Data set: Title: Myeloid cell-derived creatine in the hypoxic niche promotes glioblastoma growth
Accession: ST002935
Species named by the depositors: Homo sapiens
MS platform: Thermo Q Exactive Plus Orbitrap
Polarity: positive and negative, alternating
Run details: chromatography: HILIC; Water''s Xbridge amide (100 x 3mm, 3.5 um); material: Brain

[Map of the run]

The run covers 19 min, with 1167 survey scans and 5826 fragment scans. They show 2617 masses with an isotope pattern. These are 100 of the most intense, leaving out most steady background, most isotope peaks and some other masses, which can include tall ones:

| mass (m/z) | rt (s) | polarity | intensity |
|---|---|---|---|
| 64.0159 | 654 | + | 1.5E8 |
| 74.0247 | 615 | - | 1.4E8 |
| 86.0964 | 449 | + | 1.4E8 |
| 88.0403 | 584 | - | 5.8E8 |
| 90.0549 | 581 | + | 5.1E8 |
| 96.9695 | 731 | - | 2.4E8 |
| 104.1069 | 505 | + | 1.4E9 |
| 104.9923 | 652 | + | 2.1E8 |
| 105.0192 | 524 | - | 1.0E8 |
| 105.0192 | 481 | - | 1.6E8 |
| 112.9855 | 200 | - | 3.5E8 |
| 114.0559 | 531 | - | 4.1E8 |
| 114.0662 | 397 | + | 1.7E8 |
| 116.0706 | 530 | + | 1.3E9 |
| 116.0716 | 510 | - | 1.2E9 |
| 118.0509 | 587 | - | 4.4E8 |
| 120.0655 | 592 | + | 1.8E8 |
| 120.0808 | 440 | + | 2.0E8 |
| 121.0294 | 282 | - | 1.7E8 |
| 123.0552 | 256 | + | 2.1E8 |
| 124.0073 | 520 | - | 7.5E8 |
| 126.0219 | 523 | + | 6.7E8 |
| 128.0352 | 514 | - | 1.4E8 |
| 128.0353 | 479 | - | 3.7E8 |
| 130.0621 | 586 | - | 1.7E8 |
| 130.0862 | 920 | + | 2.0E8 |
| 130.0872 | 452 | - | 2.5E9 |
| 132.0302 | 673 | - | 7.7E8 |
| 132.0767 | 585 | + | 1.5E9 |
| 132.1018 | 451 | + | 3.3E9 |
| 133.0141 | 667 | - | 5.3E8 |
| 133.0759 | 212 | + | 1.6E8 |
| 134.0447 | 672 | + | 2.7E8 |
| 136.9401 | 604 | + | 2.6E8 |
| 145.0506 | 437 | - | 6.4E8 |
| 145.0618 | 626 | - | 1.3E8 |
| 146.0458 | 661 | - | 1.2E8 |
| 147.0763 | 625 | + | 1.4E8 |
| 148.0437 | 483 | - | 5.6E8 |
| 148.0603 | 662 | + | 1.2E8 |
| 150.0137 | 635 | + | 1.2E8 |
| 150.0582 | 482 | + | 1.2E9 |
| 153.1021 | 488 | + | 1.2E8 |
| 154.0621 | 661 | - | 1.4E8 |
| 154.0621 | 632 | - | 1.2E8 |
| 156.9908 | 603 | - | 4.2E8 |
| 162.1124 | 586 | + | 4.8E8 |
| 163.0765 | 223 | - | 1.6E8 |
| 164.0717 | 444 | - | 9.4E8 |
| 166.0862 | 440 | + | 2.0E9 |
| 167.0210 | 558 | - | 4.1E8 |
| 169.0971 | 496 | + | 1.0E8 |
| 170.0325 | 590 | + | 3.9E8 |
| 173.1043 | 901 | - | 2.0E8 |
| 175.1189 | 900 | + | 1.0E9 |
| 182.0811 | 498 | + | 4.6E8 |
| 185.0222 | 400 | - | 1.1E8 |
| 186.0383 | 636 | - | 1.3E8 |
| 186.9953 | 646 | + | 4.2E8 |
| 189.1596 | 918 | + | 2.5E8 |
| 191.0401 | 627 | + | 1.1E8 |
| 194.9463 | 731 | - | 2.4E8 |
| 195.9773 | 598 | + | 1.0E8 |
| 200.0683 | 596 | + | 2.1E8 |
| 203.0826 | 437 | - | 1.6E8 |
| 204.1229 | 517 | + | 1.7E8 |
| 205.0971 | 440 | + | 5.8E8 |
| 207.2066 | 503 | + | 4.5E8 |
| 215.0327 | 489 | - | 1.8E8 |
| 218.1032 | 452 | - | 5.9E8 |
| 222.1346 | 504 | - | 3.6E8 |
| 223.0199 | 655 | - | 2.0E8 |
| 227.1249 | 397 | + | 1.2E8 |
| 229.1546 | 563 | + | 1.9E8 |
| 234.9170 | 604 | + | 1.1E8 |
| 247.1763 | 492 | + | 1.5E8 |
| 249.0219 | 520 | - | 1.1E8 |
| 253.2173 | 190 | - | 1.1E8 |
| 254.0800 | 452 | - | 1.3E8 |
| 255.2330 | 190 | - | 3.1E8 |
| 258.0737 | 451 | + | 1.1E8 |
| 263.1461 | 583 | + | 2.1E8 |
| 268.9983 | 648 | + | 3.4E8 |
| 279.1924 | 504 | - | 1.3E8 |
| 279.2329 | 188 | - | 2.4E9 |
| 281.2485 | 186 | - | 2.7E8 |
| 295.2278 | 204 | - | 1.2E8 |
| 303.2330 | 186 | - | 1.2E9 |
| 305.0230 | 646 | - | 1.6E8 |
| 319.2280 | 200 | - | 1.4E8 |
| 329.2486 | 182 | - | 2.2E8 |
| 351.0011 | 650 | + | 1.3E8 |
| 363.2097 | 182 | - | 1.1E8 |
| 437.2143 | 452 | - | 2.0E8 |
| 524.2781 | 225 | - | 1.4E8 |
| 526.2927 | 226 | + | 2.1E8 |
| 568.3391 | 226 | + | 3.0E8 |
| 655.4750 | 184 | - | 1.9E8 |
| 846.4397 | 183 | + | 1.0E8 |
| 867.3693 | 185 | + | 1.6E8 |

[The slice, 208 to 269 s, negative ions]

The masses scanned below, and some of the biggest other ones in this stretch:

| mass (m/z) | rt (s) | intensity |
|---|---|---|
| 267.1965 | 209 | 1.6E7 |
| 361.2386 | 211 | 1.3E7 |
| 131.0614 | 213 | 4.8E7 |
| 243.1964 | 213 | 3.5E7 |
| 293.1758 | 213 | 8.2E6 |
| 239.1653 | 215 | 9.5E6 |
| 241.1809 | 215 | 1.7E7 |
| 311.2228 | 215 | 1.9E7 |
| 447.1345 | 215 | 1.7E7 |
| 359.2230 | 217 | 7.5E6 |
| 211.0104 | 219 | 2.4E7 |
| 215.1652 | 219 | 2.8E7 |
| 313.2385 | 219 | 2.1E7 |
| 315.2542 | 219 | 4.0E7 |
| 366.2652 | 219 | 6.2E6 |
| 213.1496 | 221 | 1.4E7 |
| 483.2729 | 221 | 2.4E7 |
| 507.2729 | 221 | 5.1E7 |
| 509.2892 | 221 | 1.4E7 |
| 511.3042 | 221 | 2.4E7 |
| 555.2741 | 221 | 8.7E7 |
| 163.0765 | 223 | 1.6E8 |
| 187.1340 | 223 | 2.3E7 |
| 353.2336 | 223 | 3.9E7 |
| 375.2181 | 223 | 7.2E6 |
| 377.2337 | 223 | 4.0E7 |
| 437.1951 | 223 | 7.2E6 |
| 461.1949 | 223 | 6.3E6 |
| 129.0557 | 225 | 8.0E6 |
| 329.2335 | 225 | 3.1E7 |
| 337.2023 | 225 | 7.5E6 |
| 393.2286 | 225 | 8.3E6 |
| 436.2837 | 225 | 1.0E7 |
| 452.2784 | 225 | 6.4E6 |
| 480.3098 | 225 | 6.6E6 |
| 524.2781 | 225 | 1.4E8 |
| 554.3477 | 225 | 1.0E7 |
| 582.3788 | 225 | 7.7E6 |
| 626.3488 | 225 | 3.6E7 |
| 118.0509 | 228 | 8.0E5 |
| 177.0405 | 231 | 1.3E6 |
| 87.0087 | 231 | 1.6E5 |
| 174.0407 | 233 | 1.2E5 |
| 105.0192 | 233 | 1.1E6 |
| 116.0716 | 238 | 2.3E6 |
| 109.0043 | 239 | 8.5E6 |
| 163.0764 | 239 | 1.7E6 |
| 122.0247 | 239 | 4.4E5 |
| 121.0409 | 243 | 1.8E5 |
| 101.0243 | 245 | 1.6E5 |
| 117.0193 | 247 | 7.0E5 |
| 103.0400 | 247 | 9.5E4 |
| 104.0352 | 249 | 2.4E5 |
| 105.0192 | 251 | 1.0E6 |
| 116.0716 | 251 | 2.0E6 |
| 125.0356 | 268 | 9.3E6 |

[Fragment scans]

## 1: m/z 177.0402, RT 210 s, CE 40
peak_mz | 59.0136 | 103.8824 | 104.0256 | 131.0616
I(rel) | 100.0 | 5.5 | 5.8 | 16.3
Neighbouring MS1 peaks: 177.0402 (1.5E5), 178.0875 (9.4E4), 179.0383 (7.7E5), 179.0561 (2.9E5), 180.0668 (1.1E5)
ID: Composition C6H9O6-; not identified further.
Fragment ions: 59.0136 C2H3O2- (loss of C4H6O4)

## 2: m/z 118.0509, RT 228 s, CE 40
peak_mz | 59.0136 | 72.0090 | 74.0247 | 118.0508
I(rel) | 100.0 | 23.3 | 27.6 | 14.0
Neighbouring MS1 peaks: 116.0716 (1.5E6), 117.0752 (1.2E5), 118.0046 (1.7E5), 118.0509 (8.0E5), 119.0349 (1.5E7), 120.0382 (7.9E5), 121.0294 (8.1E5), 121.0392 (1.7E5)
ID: C4H8NO3-; most likely C4H9NO3 as [M-H]-. No structure assigned. Likely class: Carboxylic acids and derivatives.
Candidates for C4H9NO3 [M-H]-, with the chance of each: 44% threonine, CC(O)C(N)C(=O)O; 9% N-hydroxy-N-(2-hydroxyethyl)acetamide, CC(=O)N(O)CCO; 8% .gamma.-Amino-.beta.-hydroxybutyric acid, NCC(O)CC(=O)O; 8% N-ethoxy-N-hydroxyacetamide, CCON(O)C(C)=O; 5% N-hydroxy-N-(1-hydroxyethyl)acetamide, CC(=O)N(O)C(C)O; 26% other
Fragment ions: 118.0508 C4H8NO3- (precursor); 74.0247 C2H4NO2- (loss of C2H4O); 72.0090 C2H2NO2- (loss of C2H6O); 59.0136 C2H3O2- (loss of C2H5NO)

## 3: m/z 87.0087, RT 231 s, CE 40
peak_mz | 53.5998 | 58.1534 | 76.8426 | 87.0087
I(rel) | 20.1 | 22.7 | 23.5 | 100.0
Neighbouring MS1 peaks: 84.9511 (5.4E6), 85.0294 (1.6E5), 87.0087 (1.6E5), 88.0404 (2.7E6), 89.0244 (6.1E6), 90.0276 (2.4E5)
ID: Composition C3H3O3-; not identified further. This ion alone may not settle the call.

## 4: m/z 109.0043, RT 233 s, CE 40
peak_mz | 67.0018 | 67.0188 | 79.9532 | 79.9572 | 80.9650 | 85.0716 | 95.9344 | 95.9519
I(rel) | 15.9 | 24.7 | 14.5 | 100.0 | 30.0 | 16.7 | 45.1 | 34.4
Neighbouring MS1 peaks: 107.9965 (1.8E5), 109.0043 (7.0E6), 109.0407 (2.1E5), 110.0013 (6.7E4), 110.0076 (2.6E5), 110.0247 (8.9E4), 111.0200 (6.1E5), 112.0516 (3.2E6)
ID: Likely inorganic or metal-containing ion.

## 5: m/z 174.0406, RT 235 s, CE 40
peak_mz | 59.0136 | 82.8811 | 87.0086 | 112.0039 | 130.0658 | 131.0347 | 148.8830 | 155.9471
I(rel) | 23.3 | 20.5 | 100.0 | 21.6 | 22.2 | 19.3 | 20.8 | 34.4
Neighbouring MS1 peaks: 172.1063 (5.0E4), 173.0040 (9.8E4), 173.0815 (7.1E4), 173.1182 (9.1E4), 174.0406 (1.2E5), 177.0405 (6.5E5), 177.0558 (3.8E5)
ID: Composition C6H8NO5-; not identified further.
Fragment ions: 131.0347 C5H7O4- (loss of HNCO); 112.0039 C4H2NO3- (loss of C2H6O2); 87.0086 C3H3O3- (loss of C3H5NO2); 59.0136 C2H3O2- (loss of C4H5NO3)

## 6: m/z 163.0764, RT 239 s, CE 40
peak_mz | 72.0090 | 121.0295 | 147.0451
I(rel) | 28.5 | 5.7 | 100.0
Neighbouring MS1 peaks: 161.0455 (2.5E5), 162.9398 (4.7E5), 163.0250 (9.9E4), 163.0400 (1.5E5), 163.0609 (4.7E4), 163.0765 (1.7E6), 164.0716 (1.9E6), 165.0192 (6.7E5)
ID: Tentatively 4-Isopropylbenzoic acid, CC(C)c1ccc(C(=O)O)cc1 (C10H12O2, [M-H]-).
Candidates for C10H12O2 [M-H]-, with the chance of each: 53% 4-Isopropylbenzoic acid, CC(C)c1ccc(C(=O)O)cc1; 7% gamma-Thujaplicin, CC(C)c1ccc(O)c(=O)cc1; 40% other
Fragment ions: 147.0451 C9H7O2- (loss of CH4); 121.0295 C7H5O2- (loss of C3H6)

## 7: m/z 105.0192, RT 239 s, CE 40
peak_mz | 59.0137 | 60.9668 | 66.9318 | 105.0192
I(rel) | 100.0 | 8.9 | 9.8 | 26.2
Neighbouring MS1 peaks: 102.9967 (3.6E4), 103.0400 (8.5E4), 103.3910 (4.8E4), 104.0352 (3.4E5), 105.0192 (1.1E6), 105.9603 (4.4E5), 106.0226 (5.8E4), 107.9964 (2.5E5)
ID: Composition C3H5O4-; not identified further.
Fragment ions: 105.0192 C3H5O4- (precursor); 59.0137 C2H3O2- (loss of CH2O2)

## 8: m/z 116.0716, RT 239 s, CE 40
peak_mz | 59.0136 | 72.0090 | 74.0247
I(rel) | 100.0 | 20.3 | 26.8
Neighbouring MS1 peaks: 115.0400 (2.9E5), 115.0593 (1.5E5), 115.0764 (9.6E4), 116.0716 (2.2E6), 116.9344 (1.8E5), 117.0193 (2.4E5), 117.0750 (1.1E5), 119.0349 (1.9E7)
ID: Composition C5H10NO2-; not identified further. Likely class: Carboxylic acids and derivatives.
Fragment ions: 74.0247 C2H4NO2- (loss of C3H6); 72.0090 C2H2NO2- (loss of C3H8); 59.0136 C2H3O2- (loss of C3H7N)

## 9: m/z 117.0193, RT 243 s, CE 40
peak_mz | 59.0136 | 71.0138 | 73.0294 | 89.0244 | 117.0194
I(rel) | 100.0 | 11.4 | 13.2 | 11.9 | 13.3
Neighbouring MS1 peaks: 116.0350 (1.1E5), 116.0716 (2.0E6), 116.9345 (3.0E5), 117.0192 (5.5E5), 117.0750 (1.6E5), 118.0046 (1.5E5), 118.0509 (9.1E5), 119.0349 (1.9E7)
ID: Composition C4H5O4-; not identified further.
Fragment ions: 117.0194 C4H5O4- (precursor); 89.0244 C3H5O3- (loss of CO); 73.0294 C3H5O2- (loss of CO2); 71.0138 C3H3O2- (loss of CH2O2); 59.0136 C2H3O2- (loss of C2H2O2)

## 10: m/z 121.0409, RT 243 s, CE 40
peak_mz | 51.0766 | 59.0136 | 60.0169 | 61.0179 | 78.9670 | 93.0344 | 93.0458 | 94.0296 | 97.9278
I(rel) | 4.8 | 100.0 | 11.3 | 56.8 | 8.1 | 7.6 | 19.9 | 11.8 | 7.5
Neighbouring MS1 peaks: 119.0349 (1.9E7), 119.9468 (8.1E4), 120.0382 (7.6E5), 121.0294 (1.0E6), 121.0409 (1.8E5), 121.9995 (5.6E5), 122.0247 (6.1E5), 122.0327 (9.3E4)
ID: By mass alone: 94.0296 C5H4NO-, 93.0458 C5H5N2-, 93.0344 C6H5O-. The spectrum may be mixed.

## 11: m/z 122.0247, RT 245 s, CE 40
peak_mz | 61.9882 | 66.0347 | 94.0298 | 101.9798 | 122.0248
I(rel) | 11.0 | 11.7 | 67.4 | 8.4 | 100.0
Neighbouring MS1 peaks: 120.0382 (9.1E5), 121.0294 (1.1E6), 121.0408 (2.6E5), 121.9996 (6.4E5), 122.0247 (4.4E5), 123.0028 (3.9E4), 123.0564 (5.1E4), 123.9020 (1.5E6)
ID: Composition C6H4NO2-; not identified further.
Fragment ions: 122.0248 C6H4NO2- (precursor); 94.0298 C5H4NO- (loss of CO); 66.0347 C4H4N- (loss of C2O2)

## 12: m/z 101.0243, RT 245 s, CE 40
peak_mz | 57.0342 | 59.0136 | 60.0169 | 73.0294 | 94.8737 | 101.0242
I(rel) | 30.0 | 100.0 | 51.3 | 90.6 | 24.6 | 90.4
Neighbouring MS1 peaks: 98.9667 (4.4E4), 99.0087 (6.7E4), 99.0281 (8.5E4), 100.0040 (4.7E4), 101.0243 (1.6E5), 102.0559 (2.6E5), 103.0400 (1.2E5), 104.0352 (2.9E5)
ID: Composition C4H5O3-; not identified further.
Fragment ions: 101.0242 C4H5O3- (precursor); 73.0294 C3H5O2- (loss of CO); 59.0136 C2H3O2- (loss of C2H2O); 57.0342 C3H5O- (loss of CO2)

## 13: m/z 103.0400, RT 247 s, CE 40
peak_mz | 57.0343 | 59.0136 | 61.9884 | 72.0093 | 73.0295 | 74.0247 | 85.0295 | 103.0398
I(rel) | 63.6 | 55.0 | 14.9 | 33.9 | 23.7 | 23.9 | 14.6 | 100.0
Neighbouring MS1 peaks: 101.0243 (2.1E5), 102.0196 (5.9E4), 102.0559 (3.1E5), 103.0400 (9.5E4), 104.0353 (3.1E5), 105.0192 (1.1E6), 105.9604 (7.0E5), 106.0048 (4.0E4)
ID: Composition C4H7O3-; not identified further.
Fragment ions: 103.0398 C4H7O3- (precursor); 85.0295 C4H5O2- (loss of H2O); 73.0295 C3H5O2- (loss of CH2O); 59.0136 C2H3O2- (loss of C2H4O); 57.0343 C3H5O- (loss of CH2O2)

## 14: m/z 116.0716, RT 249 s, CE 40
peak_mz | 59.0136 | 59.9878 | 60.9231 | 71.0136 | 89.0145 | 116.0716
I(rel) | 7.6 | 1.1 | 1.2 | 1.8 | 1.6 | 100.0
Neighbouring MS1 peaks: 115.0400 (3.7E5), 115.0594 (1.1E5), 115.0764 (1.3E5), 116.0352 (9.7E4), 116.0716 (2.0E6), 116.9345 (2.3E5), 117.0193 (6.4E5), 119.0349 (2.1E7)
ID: Composition C5H10NO2-; not identified further.
Fragment ions: 116.0716 C5H10NO2- (precursor); 71.0136 C3H3O2- (loss of C2H7N); 59.0136 C2H3O2- (loss of C3H7N)

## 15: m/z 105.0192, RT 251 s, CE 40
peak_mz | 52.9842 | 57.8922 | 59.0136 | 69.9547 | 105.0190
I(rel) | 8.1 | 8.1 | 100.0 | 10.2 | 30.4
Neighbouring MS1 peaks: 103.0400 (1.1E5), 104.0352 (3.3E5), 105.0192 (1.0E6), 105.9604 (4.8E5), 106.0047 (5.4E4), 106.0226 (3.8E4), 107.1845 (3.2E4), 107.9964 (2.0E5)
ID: Composition C3H5O4-; not identified further.
Fragment ions: 105.0190 C3H5O4- (precursor); 59.0136 C2H3O2- (loss of CH2O2)

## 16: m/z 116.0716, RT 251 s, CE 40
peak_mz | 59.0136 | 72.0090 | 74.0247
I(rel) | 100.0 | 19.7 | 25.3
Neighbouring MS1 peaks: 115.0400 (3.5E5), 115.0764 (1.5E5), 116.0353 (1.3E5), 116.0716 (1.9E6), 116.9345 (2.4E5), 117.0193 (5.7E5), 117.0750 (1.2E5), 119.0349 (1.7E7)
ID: Composition C5H10NO2-; not identified further. Likely class: Carboxylic acids and derivatives.
Fragment ions: 74.0247 C2H4NO2- (loss of C3H6); 72.0090 C2H2NO2- (loss of C3H8); 59.0136 C2H3O2- (loss of C3H7N)

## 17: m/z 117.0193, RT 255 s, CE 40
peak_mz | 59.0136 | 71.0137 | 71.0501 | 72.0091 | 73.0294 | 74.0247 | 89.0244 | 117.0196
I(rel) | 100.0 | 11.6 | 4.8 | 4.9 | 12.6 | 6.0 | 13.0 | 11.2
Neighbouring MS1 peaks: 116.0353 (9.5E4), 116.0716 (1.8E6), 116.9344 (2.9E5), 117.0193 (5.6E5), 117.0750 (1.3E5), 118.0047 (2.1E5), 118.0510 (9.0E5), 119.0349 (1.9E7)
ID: Composition C4H5O4-; not identified further.
Fragment ions: 117.0196 C4H5O4- (precursor); 89.0244 C3H5O3- (loss of CO); 73.0294 C3H5O2- (loss of CO2); 71.0137 C3H3O2- (loss of CH2O2); 59.0136 C2H3O2- (loss of C2H2O2)

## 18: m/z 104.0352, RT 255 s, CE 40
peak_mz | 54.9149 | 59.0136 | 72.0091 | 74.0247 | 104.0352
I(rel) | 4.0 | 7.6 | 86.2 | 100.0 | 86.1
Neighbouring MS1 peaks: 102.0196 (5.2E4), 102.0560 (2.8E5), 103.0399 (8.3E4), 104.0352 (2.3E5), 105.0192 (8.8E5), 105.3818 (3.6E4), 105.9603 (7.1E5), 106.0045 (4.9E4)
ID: [M-H]- of C3H7NO3; a weak lead is SERINE, NC(CO)C(=O)O or something close to it. Likely class: Carboxylic acids and derivatives.
Candidates for C3H7NO3 [M-H]-, with the chance of each: 44% SERINE, NC(CO)C(=O)O; 56% other
Fragment ions: 104.0352 C3H6NO3- (precursor); 74.0247 C2H4NO2- (loss of CH2O); 72.0091 C2H2NO2- (loss of CH4O); 59.0136 C2H3O2- (loss of CH3NO)

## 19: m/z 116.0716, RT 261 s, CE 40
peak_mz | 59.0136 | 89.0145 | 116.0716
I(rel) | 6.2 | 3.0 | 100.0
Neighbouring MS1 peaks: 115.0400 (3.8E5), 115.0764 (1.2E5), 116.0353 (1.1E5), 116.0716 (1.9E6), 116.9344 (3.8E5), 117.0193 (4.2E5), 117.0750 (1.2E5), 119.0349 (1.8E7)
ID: Composition C5H10NO2-; not identified further. Likely class: Carboxylic acids and derivatives.
Fragment ions: 116.0716 C5H10NO2- (precursor); 59.0136 C2H3O2- (loss of C3H7N)

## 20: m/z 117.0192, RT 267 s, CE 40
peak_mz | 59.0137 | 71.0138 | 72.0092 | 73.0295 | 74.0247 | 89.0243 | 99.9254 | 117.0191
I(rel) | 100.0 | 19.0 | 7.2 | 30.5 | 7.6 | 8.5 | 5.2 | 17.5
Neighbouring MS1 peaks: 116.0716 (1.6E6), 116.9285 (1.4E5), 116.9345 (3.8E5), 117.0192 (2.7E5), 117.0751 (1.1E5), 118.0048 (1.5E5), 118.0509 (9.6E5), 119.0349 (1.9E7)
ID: Composition C4H5O4-; not identified further.
Fragment ions: 117.0191 C4H5O4- (precursor); 89.0243 C3H5O3- (loss of CO); 73.0295 C3H5O2- (loss of CO2); 71.0138 C3H3O2- (loss of CH2O2); 59.0137 C2H3O2- (loss of C2H2O2)

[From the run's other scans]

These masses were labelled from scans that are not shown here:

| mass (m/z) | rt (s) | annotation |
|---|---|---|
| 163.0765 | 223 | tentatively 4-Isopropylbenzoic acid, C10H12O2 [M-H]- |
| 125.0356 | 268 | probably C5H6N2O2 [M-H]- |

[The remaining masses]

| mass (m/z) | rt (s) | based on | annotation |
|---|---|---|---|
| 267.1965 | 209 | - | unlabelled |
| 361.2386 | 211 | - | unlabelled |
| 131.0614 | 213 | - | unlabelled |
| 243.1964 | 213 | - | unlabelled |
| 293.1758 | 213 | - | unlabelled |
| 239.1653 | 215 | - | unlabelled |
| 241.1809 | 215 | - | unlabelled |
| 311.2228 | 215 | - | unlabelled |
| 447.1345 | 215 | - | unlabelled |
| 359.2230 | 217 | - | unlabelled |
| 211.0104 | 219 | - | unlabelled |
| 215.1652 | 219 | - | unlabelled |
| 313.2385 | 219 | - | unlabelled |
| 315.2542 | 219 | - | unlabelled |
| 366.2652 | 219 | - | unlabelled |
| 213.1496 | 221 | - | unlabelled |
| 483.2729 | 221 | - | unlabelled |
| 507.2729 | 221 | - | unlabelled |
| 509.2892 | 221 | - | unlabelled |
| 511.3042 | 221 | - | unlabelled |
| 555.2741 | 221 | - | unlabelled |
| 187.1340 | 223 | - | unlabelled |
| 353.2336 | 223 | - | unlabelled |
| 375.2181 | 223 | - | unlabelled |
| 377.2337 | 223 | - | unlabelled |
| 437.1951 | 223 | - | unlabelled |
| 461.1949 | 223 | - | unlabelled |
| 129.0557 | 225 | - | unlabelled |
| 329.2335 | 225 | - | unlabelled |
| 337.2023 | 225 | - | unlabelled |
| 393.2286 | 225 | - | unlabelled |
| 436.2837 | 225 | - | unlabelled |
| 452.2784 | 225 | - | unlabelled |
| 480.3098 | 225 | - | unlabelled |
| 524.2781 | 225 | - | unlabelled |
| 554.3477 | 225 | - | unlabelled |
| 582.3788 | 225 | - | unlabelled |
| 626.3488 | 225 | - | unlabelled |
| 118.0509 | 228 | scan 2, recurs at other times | probably C4H9NO3 [M-H]- (perhaps background, or a peak's tail) |
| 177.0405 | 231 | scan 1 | C6H9O6- |
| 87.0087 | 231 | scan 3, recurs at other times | probably C3H3O3- (perhaps background, or a peak's tail) |
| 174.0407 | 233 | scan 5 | C6H8NO5- |
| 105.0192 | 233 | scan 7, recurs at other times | C3H5O4- (perhaps background, or a peak's tail) |
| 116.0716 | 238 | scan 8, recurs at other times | C5H10NO2- (perhaps background, or a peak's tail) |
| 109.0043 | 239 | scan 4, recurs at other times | probably an inorganic or metal-containing ion (perhaps background, or a peak's tail) |
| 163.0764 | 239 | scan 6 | tentatively 4-Isopropylbenzoic acid, C10H12O2 [M-H]- |
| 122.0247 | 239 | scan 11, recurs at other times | C6H4NO2- (perhaps background, or a peak's tail) |
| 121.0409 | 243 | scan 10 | unlabelled |
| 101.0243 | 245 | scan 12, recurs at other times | C4H5O3- (perhaps background, or a peak's tail) |
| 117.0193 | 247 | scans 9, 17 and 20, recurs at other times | C4H5O4- (perhaps background, or a peak's tail) |
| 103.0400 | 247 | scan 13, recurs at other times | C4H7O3- (perhaps background, or a peak's tail) |
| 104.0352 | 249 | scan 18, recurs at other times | tentatively SERINE or an isomer, C3H7NO3 [M-H]- (perhaps background, or a peak's tail) |
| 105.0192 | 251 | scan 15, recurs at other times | C3H5O4- (perhaps background, or a peak's tail) |
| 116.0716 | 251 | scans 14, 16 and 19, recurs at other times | C5H10NO2- (perhaps background, or a peak's tail) |